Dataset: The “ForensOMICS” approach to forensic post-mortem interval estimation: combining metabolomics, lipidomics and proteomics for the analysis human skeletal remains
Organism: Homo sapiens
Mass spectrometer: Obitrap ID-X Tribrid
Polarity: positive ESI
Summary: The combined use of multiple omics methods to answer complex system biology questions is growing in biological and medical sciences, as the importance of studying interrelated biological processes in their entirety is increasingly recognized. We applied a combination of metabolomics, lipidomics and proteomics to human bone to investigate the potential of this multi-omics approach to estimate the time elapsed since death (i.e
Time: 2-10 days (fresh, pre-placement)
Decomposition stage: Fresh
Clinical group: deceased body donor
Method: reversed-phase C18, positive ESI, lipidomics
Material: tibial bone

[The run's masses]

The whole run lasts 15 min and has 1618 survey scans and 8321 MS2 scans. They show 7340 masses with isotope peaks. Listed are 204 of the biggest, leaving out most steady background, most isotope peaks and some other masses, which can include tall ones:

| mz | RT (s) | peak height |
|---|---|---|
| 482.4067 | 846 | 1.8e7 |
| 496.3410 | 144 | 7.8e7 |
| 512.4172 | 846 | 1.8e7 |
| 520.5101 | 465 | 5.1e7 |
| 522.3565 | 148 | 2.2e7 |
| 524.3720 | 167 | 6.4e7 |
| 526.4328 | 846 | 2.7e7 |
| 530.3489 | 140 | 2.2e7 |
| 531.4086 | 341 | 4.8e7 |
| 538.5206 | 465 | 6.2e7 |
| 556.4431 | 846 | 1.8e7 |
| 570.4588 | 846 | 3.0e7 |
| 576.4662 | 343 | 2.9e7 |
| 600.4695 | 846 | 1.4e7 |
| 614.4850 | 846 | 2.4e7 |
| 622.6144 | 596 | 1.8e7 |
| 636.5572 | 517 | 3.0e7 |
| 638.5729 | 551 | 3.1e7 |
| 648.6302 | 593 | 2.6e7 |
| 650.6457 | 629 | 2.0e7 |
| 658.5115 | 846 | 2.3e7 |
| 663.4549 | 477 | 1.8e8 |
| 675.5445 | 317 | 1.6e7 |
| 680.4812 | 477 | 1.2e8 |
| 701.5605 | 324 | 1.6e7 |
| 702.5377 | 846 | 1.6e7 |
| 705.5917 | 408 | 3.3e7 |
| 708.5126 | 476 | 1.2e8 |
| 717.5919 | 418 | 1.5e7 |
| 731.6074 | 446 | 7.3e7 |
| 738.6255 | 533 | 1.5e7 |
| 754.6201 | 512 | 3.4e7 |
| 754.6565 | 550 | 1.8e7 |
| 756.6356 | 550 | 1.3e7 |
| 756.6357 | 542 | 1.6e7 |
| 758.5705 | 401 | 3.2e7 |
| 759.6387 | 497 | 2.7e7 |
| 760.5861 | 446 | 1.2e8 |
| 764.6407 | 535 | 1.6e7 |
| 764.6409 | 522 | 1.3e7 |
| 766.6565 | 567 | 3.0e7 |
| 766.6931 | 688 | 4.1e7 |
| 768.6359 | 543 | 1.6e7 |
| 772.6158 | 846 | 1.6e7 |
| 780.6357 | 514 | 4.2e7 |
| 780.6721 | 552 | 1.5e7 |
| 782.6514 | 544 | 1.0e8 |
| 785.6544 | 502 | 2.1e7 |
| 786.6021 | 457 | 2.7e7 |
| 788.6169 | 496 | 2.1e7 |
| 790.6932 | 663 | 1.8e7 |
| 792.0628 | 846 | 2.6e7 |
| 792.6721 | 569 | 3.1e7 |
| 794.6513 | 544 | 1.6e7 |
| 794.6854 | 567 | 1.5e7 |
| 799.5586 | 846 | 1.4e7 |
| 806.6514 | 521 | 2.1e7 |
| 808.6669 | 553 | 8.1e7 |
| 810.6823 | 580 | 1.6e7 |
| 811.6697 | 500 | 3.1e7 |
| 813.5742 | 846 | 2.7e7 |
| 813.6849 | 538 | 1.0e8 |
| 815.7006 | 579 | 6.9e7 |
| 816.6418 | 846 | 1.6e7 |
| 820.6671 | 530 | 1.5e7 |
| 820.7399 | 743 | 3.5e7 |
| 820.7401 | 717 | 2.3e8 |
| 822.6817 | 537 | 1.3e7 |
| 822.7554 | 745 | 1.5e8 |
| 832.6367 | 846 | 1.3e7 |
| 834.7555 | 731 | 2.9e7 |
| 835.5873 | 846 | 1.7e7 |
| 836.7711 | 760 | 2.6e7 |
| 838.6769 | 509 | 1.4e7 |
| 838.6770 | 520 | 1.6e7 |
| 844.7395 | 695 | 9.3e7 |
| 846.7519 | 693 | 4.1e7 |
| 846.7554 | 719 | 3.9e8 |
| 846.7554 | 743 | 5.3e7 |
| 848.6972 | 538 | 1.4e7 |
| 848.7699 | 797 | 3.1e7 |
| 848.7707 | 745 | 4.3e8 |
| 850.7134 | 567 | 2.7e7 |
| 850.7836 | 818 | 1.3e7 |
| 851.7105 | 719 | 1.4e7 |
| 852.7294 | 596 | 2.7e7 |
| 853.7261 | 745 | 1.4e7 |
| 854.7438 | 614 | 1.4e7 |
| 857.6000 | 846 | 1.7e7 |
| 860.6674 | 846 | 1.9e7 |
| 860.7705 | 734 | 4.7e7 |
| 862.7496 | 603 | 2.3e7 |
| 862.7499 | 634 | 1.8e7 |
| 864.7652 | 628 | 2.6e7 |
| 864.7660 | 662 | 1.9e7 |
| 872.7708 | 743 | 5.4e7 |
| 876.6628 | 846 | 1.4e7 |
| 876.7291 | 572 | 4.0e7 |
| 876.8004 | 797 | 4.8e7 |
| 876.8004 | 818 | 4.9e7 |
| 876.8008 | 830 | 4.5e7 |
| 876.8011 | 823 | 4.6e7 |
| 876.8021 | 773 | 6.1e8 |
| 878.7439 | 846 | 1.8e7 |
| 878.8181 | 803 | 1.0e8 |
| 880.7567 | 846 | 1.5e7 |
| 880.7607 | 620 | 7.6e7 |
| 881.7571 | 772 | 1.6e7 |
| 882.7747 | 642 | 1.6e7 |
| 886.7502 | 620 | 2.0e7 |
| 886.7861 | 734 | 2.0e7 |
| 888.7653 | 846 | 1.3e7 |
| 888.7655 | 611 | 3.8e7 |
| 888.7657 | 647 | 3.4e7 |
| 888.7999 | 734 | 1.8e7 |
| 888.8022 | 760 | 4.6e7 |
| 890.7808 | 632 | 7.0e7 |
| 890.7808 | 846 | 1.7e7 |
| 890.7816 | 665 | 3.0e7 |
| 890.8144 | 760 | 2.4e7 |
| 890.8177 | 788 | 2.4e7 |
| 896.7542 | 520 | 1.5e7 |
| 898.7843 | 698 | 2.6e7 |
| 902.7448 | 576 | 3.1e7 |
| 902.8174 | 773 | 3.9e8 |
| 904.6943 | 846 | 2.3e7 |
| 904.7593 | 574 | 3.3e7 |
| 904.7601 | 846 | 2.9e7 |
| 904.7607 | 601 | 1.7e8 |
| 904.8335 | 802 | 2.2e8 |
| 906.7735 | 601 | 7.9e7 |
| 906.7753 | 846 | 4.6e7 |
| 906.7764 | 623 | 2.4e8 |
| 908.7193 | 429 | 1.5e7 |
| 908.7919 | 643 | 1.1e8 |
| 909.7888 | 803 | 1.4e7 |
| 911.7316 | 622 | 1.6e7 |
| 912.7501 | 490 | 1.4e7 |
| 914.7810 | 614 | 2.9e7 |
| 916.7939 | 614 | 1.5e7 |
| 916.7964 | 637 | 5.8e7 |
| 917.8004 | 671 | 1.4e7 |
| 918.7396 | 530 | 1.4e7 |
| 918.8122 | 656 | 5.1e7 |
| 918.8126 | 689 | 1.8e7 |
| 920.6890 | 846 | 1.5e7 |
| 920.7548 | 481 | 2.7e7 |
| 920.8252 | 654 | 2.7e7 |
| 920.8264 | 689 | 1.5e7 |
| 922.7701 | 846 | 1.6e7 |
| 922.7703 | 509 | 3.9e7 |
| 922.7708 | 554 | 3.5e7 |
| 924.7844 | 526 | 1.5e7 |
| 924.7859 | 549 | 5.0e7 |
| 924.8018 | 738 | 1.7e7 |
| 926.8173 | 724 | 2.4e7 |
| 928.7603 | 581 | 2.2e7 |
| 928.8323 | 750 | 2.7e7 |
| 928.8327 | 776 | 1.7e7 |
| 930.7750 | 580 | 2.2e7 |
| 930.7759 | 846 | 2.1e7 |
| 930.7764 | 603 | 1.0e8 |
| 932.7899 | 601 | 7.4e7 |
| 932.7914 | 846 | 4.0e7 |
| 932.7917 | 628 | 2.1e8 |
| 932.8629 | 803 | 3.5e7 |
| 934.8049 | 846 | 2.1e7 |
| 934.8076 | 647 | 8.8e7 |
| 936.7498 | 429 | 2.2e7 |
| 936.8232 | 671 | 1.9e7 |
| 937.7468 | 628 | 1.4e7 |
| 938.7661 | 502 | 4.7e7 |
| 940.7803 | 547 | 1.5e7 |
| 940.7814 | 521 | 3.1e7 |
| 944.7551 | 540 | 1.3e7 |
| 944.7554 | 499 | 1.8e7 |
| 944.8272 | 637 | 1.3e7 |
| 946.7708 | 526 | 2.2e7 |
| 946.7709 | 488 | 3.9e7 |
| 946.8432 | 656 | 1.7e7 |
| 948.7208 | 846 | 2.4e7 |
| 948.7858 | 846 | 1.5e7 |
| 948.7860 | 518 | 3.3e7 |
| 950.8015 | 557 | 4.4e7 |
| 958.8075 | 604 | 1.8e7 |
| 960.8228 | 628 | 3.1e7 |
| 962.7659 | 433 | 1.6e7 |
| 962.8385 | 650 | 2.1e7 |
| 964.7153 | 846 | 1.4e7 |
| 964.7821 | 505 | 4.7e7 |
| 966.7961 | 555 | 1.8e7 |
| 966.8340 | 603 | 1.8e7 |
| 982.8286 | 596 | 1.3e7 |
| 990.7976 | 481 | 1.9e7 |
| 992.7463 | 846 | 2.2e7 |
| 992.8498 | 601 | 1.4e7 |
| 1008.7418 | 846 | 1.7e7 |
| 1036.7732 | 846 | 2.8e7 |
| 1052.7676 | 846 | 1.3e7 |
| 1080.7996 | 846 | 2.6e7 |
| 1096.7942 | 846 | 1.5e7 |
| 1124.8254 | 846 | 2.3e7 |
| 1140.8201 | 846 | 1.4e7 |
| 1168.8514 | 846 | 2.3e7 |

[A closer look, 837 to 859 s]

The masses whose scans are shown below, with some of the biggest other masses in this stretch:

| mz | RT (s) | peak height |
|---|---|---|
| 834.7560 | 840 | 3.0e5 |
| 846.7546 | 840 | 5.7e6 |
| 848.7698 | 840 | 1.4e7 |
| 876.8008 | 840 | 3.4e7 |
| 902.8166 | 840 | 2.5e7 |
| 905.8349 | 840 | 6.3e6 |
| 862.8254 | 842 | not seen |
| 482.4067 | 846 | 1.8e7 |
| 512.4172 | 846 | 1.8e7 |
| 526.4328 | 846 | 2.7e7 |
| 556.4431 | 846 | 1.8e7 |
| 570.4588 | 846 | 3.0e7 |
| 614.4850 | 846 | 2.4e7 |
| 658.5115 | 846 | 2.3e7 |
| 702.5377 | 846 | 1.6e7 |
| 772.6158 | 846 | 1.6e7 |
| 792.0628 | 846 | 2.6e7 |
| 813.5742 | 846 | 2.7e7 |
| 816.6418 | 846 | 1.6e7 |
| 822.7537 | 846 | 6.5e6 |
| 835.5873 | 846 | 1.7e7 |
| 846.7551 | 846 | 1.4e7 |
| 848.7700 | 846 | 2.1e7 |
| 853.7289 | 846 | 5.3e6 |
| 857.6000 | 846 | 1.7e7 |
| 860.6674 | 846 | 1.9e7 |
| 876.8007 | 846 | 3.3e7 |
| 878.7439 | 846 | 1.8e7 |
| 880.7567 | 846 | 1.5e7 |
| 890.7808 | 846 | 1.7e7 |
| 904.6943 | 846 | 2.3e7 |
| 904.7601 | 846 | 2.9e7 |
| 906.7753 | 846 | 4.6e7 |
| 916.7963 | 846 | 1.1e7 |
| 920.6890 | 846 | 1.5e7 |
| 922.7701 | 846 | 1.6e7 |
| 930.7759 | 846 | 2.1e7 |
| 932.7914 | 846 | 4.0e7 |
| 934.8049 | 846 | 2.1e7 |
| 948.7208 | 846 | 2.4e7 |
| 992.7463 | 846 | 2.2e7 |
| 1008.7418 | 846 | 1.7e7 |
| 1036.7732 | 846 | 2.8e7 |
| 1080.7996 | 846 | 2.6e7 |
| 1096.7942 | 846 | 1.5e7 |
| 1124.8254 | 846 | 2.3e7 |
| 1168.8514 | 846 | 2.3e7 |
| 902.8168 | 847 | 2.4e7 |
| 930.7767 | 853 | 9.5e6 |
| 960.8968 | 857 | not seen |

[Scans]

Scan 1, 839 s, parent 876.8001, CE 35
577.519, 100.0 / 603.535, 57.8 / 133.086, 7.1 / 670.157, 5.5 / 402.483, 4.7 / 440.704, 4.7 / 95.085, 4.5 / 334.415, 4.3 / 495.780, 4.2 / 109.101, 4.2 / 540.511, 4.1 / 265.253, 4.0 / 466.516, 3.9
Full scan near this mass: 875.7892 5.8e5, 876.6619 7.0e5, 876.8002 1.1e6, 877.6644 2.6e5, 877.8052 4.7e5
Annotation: Level 3: TG 52:2 | C55H102O6 | [M+NH4]+.
Peak assignments: 95.085: C7H11+; 109.101: C8H13+; 577.519: C37H69O4+; 603.535: C39H71O4+

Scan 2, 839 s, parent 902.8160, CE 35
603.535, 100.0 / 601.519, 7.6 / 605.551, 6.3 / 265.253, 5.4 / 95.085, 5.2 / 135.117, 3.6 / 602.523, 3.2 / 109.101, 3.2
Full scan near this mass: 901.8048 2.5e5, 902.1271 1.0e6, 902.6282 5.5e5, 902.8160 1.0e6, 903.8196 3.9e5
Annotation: [M+NH4]+ of TG 54:3, C57H104O6 (rule-based lipid annotation).
Peak assignments: 95.085: C7H11+; 265.253: C18H33O+; 601.519: C39H69O4+; 603.535: C39H71O4+; 605.551: C39H73O4+

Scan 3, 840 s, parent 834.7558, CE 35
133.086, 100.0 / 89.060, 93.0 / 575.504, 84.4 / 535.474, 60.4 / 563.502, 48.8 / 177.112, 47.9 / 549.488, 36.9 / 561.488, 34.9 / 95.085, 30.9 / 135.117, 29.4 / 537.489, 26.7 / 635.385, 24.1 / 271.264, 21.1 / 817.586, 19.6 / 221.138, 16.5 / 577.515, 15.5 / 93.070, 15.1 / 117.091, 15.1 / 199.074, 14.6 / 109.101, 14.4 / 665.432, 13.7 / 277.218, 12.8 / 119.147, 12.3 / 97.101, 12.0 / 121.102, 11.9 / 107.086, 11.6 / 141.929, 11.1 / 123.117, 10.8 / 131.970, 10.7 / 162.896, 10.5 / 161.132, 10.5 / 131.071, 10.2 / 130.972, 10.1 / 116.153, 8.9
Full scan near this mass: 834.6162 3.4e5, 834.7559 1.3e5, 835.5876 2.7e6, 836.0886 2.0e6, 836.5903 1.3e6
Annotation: Ion formula probably C52H100NO6+.
Peak assignments: 93.070: C7H9+; 95.085: C7H11+; 97.101: C7H13+; 107.086: C8H11+; 109.101: C8H13+; 117.091: C6H13O2+; 123.117: C9H15+; 131.071: C6H11O3+; 161.132: C12H17+; 271.264: C17H35O2+; 535.474: C34H63O4+; 537.489: C34H65O4+; 549.488: C35H65O4+; 561.488: C36H65O4+; 563.502: C36H67O4+; 575.504: C37H67O4+

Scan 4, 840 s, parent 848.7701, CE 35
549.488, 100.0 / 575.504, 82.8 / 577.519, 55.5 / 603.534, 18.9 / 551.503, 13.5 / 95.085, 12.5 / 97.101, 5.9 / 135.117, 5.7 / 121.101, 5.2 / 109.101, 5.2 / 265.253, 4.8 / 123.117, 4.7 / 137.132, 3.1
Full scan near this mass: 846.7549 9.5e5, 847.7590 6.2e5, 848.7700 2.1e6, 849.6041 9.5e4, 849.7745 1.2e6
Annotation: Level 3: TG 50:2 | C53H98O6 | [M+NH4]+. Only the total of carbons and double bonds is known.
Peak assignments: 95.085: C7H11+; 97.101: C7H13+; 109.101: C8H13+; 123.117: C9H15+; 265.253: C18H33O+; 549.488: C35H65O4+; 551.503: C35H67O4+; 575.504: C37H67O4+; 577.519: C37H69O4+; 603.534: C39H71O4+

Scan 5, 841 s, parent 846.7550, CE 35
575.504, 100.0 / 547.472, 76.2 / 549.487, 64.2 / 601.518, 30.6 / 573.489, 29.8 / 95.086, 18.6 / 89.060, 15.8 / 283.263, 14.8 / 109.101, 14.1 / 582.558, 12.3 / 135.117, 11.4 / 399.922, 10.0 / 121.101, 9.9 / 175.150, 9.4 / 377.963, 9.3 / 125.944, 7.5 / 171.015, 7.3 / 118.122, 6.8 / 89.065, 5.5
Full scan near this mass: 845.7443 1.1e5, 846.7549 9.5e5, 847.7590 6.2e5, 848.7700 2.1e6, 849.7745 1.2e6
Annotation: [M+NH4]+ of TG 50:3, C53H96O6 (rule-based lipid annotation). Sum composition; the individual chains are not resolved.
Peak assignments: 95.086: C7H11+; 109.101: C8H13+; 118.122: C6H16NO+; 283.263: C18H35O2+; 547.472: C35H63O4+; 549.487: C35H65O4+; 573.489: C37H65O4+; 575.504: C37H67O4+; 601.518: C39H69O4+

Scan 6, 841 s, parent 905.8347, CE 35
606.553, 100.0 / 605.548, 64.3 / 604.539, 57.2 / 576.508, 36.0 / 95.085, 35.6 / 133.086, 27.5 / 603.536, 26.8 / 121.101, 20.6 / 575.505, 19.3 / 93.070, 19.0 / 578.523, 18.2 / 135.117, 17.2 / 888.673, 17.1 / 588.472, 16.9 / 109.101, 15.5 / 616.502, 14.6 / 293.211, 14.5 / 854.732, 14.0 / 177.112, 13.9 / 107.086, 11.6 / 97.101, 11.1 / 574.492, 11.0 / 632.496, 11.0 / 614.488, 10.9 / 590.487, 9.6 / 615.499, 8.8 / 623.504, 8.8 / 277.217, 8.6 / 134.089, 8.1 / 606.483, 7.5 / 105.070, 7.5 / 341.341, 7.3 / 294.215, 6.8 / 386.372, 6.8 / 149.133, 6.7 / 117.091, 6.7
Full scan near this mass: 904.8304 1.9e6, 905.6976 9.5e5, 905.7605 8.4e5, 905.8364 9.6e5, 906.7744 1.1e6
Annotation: The ion is C57H110NO6+. The selected precursor is its M+1 isotope peak. The spectrum may be mixed.

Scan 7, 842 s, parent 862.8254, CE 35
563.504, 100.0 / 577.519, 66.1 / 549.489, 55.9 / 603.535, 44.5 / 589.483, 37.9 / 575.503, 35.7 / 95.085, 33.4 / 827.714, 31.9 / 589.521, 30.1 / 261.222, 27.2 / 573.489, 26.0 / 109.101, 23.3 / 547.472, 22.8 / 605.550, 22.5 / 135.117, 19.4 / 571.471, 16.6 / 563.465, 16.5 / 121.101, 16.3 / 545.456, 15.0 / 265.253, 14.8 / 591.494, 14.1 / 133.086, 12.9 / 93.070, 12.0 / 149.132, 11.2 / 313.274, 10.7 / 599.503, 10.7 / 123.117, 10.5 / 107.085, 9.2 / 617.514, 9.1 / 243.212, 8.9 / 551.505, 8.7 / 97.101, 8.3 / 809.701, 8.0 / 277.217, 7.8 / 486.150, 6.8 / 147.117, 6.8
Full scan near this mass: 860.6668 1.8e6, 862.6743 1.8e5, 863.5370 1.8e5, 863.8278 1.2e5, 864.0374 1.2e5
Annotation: Likely formula C55H104O5 ([M+NH4]+, ion C55H108NO5+). Confidence 0.76. Class: Glycerolipids. A better scan would help confirm this.
Peak assignments: 93.070: C7H9+; 95.085: C7H11+; 97.101: C7H13+; 107.085: C8H11+; 109.101: C8H13+; 123.117: C9H15+; 147.117: C11H15+; 149.132: C11H17+; 243.212: C18H27+; 261.222: C18H29O+; 265.253: C18H33O+; 277.217: C18H29O2+; 313.274: C19H37O3+; 549.489: C35H65O4+; 551.505: C35H67O4+; 563.504: C36H67O4+; 577.519: C37H69O4+; 605.550: C39H73O4+

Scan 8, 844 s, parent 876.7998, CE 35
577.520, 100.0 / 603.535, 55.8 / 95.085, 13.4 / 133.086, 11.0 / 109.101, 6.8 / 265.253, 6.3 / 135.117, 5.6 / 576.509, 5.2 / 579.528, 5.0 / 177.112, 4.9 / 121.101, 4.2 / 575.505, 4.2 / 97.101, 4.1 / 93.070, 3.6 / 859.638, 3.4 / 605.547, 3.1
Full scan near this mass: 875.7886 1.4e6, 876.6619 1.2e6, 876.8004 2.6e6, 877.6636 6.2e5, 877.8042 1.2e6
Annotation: [M+NH4]+ of TG 52:2, C55H102O6 (rule-based lipid annotation).
Peak assignments: 95.085: C7H11+; 97.101: C7H13+; 109.101: C8H13+; 265.253: C18H33O+; 575.505: C37H67O4+; 577.520: C37H69O4+; 603.535: C39H71O4+

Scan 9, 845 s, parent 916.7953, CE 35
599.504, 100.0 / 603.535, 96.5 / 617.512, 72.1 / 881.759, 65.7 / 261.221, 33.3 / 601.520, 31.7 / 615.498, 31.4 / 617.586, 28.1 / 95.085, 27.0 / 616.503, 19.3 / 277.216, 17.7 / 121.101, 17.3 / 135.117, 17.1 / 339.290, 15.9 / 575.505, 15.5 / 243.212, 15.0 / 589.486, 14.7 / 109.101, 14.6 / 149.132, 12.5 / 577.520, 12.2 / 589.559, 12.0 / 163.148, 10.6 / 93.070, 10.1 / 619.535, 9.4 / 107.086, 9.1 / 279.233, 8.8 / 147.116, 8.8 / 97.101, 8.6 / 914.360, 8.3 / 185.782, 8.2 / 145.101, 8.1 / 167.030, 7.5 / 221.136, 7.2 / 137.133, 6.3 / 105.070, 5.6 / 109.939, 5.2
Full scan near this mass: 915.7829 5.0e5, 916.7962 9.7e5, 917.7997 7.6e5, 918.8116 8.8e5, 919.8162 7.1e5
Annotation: Likely formula C57H102O7 ([M+NH4]+, ion C57H106NO7+). Confidence 0.93. Class: Glycerolipids.
Peak assignments: 93.070: C7H9+; 95.085: C7H11+; 97.101: C7H13+; 105.070: C8H9+; 107.086: C8H11+; 109.101: C8H13+; 137.133: C10H17+; 145.101: C11H13+; 147.116: C11H15+; 149.132: C11H17+; 163.148: C12H19+; 243.212: C18H27+; 261.221: C18H29O+; 277.216: C18H29O2+; 279.233: C18H31O2+; 339.290: C21H39O3+; 575.505: C37H67O4+; 577.520: C37H69O4+; 599.504: C39H67O4+; 601.520: C39H69O4+; 603.535: C39H71O4+; 615.498: C39H67O5+; 617.512: C39H69O5+; 617.586: C41H77O3+; 881.759: C57H101O6+ (H2O + NH3 lost)

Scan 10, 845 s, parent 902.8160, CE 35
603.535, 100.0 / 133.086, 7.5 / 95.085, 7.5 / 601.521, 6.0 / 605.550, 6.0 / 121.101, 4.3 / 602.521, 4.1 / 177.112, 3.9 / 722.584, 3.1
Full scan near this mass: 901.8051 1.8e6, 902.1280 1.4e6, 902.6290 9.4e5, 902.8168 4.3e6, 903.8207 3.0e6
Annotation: [M+NH4]+ of TG 54:3, C57H104O6 (rule-based lipid annotation).
Peak assignments: 95.085: C7H11+; 603.535: C39H71O4+; 605.550: C39H73O4+

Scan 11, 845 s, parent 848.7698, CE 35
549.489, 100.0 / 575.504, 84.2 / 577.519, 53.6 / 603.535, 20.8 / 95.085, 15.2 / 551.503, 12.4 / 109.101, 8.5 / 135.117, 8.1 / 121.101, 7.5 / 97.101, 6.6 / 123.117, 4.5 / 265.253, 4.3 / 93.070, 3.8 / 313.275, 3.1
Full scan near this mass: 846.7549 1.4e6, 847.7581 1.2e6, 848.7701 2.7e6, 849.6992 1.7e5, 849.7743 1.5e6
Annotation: Level 3: TG 50:2 | C53H98O6 | [M+NH4]+.
Peak assignments: 95.085: C7H11+; 97.101: C7H13+; 109.101: C8H13+; 123.117: C9H15+; 265.253: C18H33O+; 549.489: C35H65O4+; 551.503: C35H67O4+; 575.504: C37H67O4+; 577.519: C37H69O4+; 603.535: C39H71O4+

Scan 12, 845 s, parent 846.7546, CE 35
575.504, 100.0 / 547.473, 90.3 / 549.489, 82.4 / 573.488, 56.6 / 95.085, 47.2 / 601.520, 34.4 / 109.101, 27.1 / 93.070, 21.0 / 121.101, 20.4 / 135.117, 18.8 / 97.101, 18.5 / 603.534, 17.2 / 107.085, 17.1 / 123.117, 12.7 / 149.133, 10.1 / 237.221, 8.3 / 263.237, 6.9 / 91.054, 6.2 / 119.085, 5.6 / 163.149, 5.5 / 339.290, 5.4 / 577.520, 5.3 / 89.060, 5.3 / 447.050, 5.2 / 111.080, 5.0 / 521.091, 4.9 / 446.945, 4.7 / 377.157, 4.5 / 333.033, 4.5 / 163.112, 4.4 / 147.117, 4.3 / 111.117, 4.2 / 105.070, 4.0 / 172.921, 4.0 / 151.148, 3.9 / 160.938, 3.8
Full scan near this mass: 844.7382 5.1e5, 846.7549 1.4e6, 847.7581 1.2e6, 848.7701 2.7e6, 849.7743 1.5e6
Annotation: [M+NH4]+ of TG 50:3, C53H96O6 (rule-based lipid annotation).
Peak assignments: 91.054: C7H7+; 93.070: C7H9+; 95.085: C7H11+; 97.101: C7H13+; 105.070: C8H9+; 107.085: C8H11+; 109.101: C8H13+; 111.080: C7H11O+; 111.117: C8H15+; 119.085: C9H11+; 123.117: C9H15+; 147.117: C11H15+; 149.133: C11H17+; 163.112: C11H15O+; 163.149: C12H19+; 237.221: C16H29O+; 263.237: C18H31O+; 339.290: C21H39O3+; 547.473: C35H63O4+; 549.489: C35H65O4+; 573.488: C37H65O4+; 575.504: C37H67O4+; 577.520: C37H69O4+; 601.520: C39H69O4+; 603.534: C39H71O4+

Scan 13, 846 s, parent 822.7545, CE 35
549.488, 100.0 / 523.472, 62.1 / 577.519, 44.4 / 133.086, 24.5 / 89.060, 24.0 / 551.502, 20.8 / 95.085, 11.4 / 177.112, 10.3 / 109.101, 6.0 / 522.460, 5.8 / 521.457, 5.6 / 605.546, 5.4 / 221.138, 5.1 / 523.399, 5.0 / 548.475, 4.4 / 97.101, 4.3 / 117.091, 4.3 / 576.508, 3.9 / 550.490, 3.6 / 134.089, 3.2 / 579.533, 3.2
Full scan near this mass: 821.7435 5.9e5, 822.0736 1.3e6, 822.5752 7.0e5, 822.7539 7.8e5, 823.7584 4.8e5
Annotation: triacylglycerol; TG 48:1; C51H96O6; [M+NH4]+. Sum composition; the individual chains are not resolved.
Peak assignments: 95.085: C7H11+; 97.101: C7H13+; 109.101: C8H13+; 117.091: C6H13O2+; 521.457: C33H61O4+; 523.472: C33H63O4+; 549.488: C35H65O4+; 551.502: C35H67O4+; 577.519: C37H69O4+

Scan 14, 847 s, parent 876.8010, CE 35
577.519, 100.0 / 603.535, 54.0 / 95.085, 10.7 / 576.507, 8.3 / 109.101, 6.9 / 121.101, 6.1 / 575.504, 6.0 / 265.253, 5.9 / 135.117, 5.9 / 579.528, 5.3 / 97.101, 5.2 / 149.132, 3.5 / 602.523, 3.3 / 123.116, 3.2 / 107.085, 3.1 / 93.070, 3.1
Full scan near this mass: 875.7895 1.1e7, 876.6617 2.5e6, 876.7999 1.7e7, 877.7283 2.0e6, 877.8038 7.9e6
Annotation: Level 3: TG 52:2 | C55H102O6 | [M+NH4]+.
Peak assignments: 95.085: C7H11+; 97.101: C7H13+; 109.101: C8H13+; 265.253: C18H33O+; 575.504: C37H67O4+; 577.519: C37H69O4+; 603.535: C39H71O4+

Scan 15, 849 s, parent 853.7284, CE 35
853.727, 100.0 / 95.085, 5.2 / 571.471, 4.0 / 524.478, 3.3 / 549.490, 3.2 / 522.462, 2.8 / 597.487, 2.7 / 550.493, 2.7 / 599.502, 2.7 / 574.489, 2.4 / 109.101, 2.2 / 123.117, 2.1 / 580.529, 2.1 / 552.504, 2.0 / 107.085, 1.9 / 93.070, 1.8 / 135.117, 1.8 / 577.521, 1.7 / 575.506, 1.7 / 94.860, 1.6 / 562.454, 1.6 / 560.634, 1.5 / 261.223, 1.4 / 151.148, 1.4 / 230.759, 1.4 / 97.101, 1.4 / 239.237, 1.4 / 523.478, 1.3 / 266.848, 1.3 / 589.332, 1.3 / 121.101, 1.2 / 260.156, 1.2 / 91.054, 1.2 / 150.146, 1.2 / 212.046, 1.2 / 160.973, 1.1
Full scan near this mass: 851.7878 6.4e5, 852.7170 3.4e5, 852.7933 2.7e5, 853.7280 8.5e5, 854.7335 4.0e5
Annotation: Ion formula probably C53H98NaO6+.
Peak assignments: 91.054: C7H7+; 93.070: C7H9+; 95.085: C7H11+; 97.101: C7H13+; 107.085: C8H11+; 109.101: C8H13+; 123.117: C9H15+; 151.148: C11H19+; 239.237: C16H31O+; 260.156: C20H20+•; 549.490: C35H65O4+; 577.521: C37H69O4+; 597.487: C37H66NaO4+; 853.727: precursor

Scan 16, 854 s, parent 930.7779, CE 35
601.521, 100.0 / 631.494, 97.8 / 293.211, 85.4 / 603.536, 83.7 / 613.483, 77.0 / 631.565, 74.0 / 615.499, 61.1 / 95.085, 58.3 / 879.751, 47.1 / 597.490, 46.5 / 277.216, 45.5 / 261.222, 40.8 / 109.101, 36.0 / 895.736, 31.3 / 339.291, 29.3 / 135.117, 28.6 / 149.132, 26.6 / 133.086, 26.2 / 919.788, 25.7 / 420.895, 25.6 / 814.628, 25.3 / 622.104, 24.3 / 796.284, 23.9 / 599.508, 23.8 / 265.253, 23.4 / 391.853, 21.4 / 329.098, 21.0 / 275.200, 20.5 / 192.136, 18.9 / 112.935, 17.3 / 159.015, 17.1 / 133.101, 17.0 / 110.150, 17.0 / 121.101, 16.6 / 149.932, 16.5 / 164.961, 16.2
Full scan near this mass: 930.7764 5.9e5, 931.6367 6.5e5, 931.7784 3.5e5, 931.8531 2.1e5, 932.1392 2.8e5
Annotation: The ion is C57H104NO8+. Confidence 0.95. Class: Glycerolipids.
Peak assignments: 95.085: C7H11+; 109.101: C8H13+; 149.132: C11H17+; 261.222: C18H29O+; 265.253: C18H33O+; 275.200: C18H27O2+; 277.216: C18H29O2+; 293.211: C18H29O3+; 339.291: C21H39O3+; 601.521: C39H69O4+; 603.536: C39H71O4+; 613.483: C39H65O5+; 615.499: C39H67O5+; 631.494: C39H67O6+; 631.565: C41H75O4+; 879.751: C53H101NO8+•; 895.736: C57H99O7+ (H2O + NH3 lost)

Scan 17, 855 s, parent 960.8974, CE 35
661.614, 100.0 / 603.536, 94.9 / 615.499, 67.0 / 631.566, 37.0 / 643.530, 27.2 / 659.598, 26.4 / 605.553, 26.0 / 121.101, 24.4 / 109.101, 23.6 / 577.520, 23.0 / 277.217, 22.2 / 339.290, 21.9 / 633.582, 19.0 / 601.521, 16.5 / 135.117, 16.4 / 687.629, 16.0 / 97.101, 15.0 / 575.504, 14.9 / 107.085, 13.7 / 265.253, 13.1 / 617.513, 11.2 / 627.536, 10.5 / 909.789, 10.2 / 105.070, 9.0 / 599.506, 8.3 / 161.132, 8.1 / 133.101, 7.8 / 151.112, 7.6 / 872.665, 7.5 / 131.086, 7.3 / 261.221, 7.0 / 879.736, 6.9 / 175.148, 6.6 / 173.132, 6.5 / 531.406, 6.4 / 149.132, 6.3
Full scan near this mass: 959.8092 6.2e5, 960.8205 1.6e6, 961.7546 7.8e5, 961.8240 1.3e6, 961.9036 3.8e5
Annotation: triacylglycerol; TG 58:2; C61H114O6; [M+NH4]+. Sum composition; the individual chains are not resolved.
Peak assignments: 97.101: C7H13+; 105.070: C8H9+; 107.085: C8H11+; 109.101: C8H13+; 131.086: C10H11+; 149.132: C11H17+; 151.112: C10H15O+; 161.132: C12H17+; 173.132: C13H17+; 175.148: C13H19+; 261.221: C18H29O+; 265.253: C18H33O+; 277.217: C18H29O2+; 339.290: C21H39O3+; 575.504: C37H67O4+; 577.520: C37H69O4+; 603.536: C39H71O4+; 631.566: C41H75O4+; 633.582: C41H77O4+; 659.598: C43H79O4+; 661.614: C43H81O4+; 687.629: C45H83O4+

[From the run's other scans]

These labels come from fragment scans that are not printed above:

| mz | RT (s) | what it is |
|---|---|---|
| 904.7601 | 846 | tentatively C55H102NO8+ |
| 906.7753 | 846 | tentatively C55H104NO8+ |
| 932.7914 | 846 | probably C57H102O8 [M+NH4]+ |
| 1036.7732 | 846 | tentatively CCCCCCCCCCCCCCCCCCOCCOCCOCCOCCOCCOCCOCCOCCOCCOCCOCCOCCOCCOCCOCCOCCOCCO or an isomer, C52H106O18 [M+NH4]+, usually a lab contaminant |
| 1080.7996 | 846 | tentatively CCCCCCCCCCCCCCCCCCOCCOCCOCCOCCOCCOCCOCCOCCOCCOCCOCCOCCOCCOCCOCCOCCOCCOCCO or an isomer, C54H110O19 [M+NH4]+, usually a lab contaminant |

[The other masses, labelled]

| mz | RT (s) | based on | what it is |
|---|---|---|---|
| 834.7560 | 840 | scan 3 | tentatively C52H100NO6+ |
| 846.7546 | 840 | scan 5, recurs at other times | TG 50:3, C53H96O6 [M+NH4]+ (perhaps background, or a peak's tail) |
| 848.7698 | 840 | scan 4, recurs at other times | TG 50:2, C53H98O6 [M+NH4]+ (perhaps background, or a peak's tail) |
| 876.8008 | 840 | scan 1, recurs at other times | TG 52:2, C55H102O6 [M+NH4]+ (perhaps background, or a peak's tail) |
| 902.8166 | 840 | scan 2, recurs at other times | TG 54:3, C57H104O6 [M+NH4]+ (perhaps background, or a peak's tail) |
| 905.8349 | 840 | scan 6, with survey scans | probably an isotope peak of 904.8295 |
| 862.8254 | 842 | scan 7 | probably C55H104O5 [M+NH4]+ (not in the survey scan, so doubtful) |
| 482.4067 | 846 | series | likely a PEG-type polymer or detergent, one of a series with steps of C2H4O |
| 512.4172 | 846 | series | likely a PEG-type polymer or detergent, one of a series with steps of C2H4O |
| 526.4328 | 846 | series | likely a PEG-type polymer or detergent, one of a series with steps of C2H4O |
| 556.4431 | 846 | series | likely a PEG-type polymer or detergent, one of a series with steps of C2H4O |
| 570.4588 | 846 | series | likely a PEG-type polymer or detergent, one of a series with steps of C2H4O |
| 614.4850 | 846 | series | likely a PEG-type polymer or detergent, one of a series with steps of C2H4O |
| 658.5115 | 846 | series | likely a PEG-type polymer or detergent, one of a series with steps of C2H4O |
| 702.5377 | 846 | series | likely a PEG-type polymer or detergent, one of a series with steps of C2H4O |
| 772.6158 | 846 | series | likely a PEG-type polymer or detergent, one of a series with steps of C2H4O |
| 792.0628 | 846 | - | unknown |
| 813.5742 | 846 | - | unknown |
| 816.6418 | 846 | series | likely a PEG-type polymer or detergent, one of a series with steps of C2H4O |
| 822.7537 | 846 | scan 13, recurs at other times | TG 48:1, C51H96O6 [M+NH4]+ (perhaps background, or a peak's tail) |
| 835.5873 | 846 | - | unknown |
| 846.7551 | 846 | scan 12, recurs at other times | TG 50:3, C53H96O6 [M+NH4]+ (perhaps background, or a peak's tail) |
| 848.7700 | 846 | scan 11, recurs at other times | TG 50:2, C53H98O6 [M+NH4]+ (perhaps background, or a peak's tail) |
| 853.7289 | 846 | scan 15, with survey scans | probably an isotope peak of 852.7267, and not the ion that its scan alone suggests |
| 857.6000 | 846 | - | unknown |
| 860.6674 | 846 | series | likely a PEG-type polymer or detergent, one of a series with steps of C2H4O |
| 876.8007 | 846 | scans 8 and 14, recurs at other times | TG 52:2, C55H102O6 [M+NH4]+ (perhaps background, or a peak's tail) |
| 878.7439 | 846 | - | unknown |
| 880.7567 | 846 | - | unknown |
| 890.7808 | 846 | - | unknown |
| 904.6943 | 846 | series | likely a PEG-type polymer or detergent, one of a series with steps of C2H4O |
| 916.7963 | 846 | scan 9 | probably C57H102O7 [M+NH4]+ |
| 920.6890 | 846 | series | likely a PEG-type polymer or detergent, one of a series with steps of C2H4O |
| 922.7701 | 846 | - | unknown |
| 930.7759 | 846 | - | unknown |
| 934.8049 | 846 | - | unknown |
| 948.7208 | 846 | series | likely a PEG-type polymer or detergent, one of a series with steps of C2H4O |
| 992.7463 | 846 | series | likely a PEG-type polymer or detergent, one of a series with steps of C2H4O |
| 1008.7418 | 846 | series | likely a PEG-type polymer or detergent, one of a series with steps of C2H4O |
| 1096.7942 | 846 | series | likely a PEG-type polymer or detergent, one of a series with steps of C2H4O |
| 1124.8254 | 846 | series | likely a PEG-type polymer or detergent, one of a series with steps of C2H4O |
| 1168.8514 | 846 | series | likely a PEG-type polymer or detergent, one of a series with steps of C2H4O |
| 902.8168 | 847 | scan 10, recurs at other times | TG 54:3, C57H104O6 [M+NH4]+ (perhaps background, or a peak's tail) |
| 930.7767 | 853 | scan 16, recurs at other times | C57H104NO8+ (perhaps background, or a peak's tail) |
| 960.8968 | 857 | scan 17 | TG 58:2, C61H114O6 [M+NH4]+ (not in the survey scan, so doubtful) |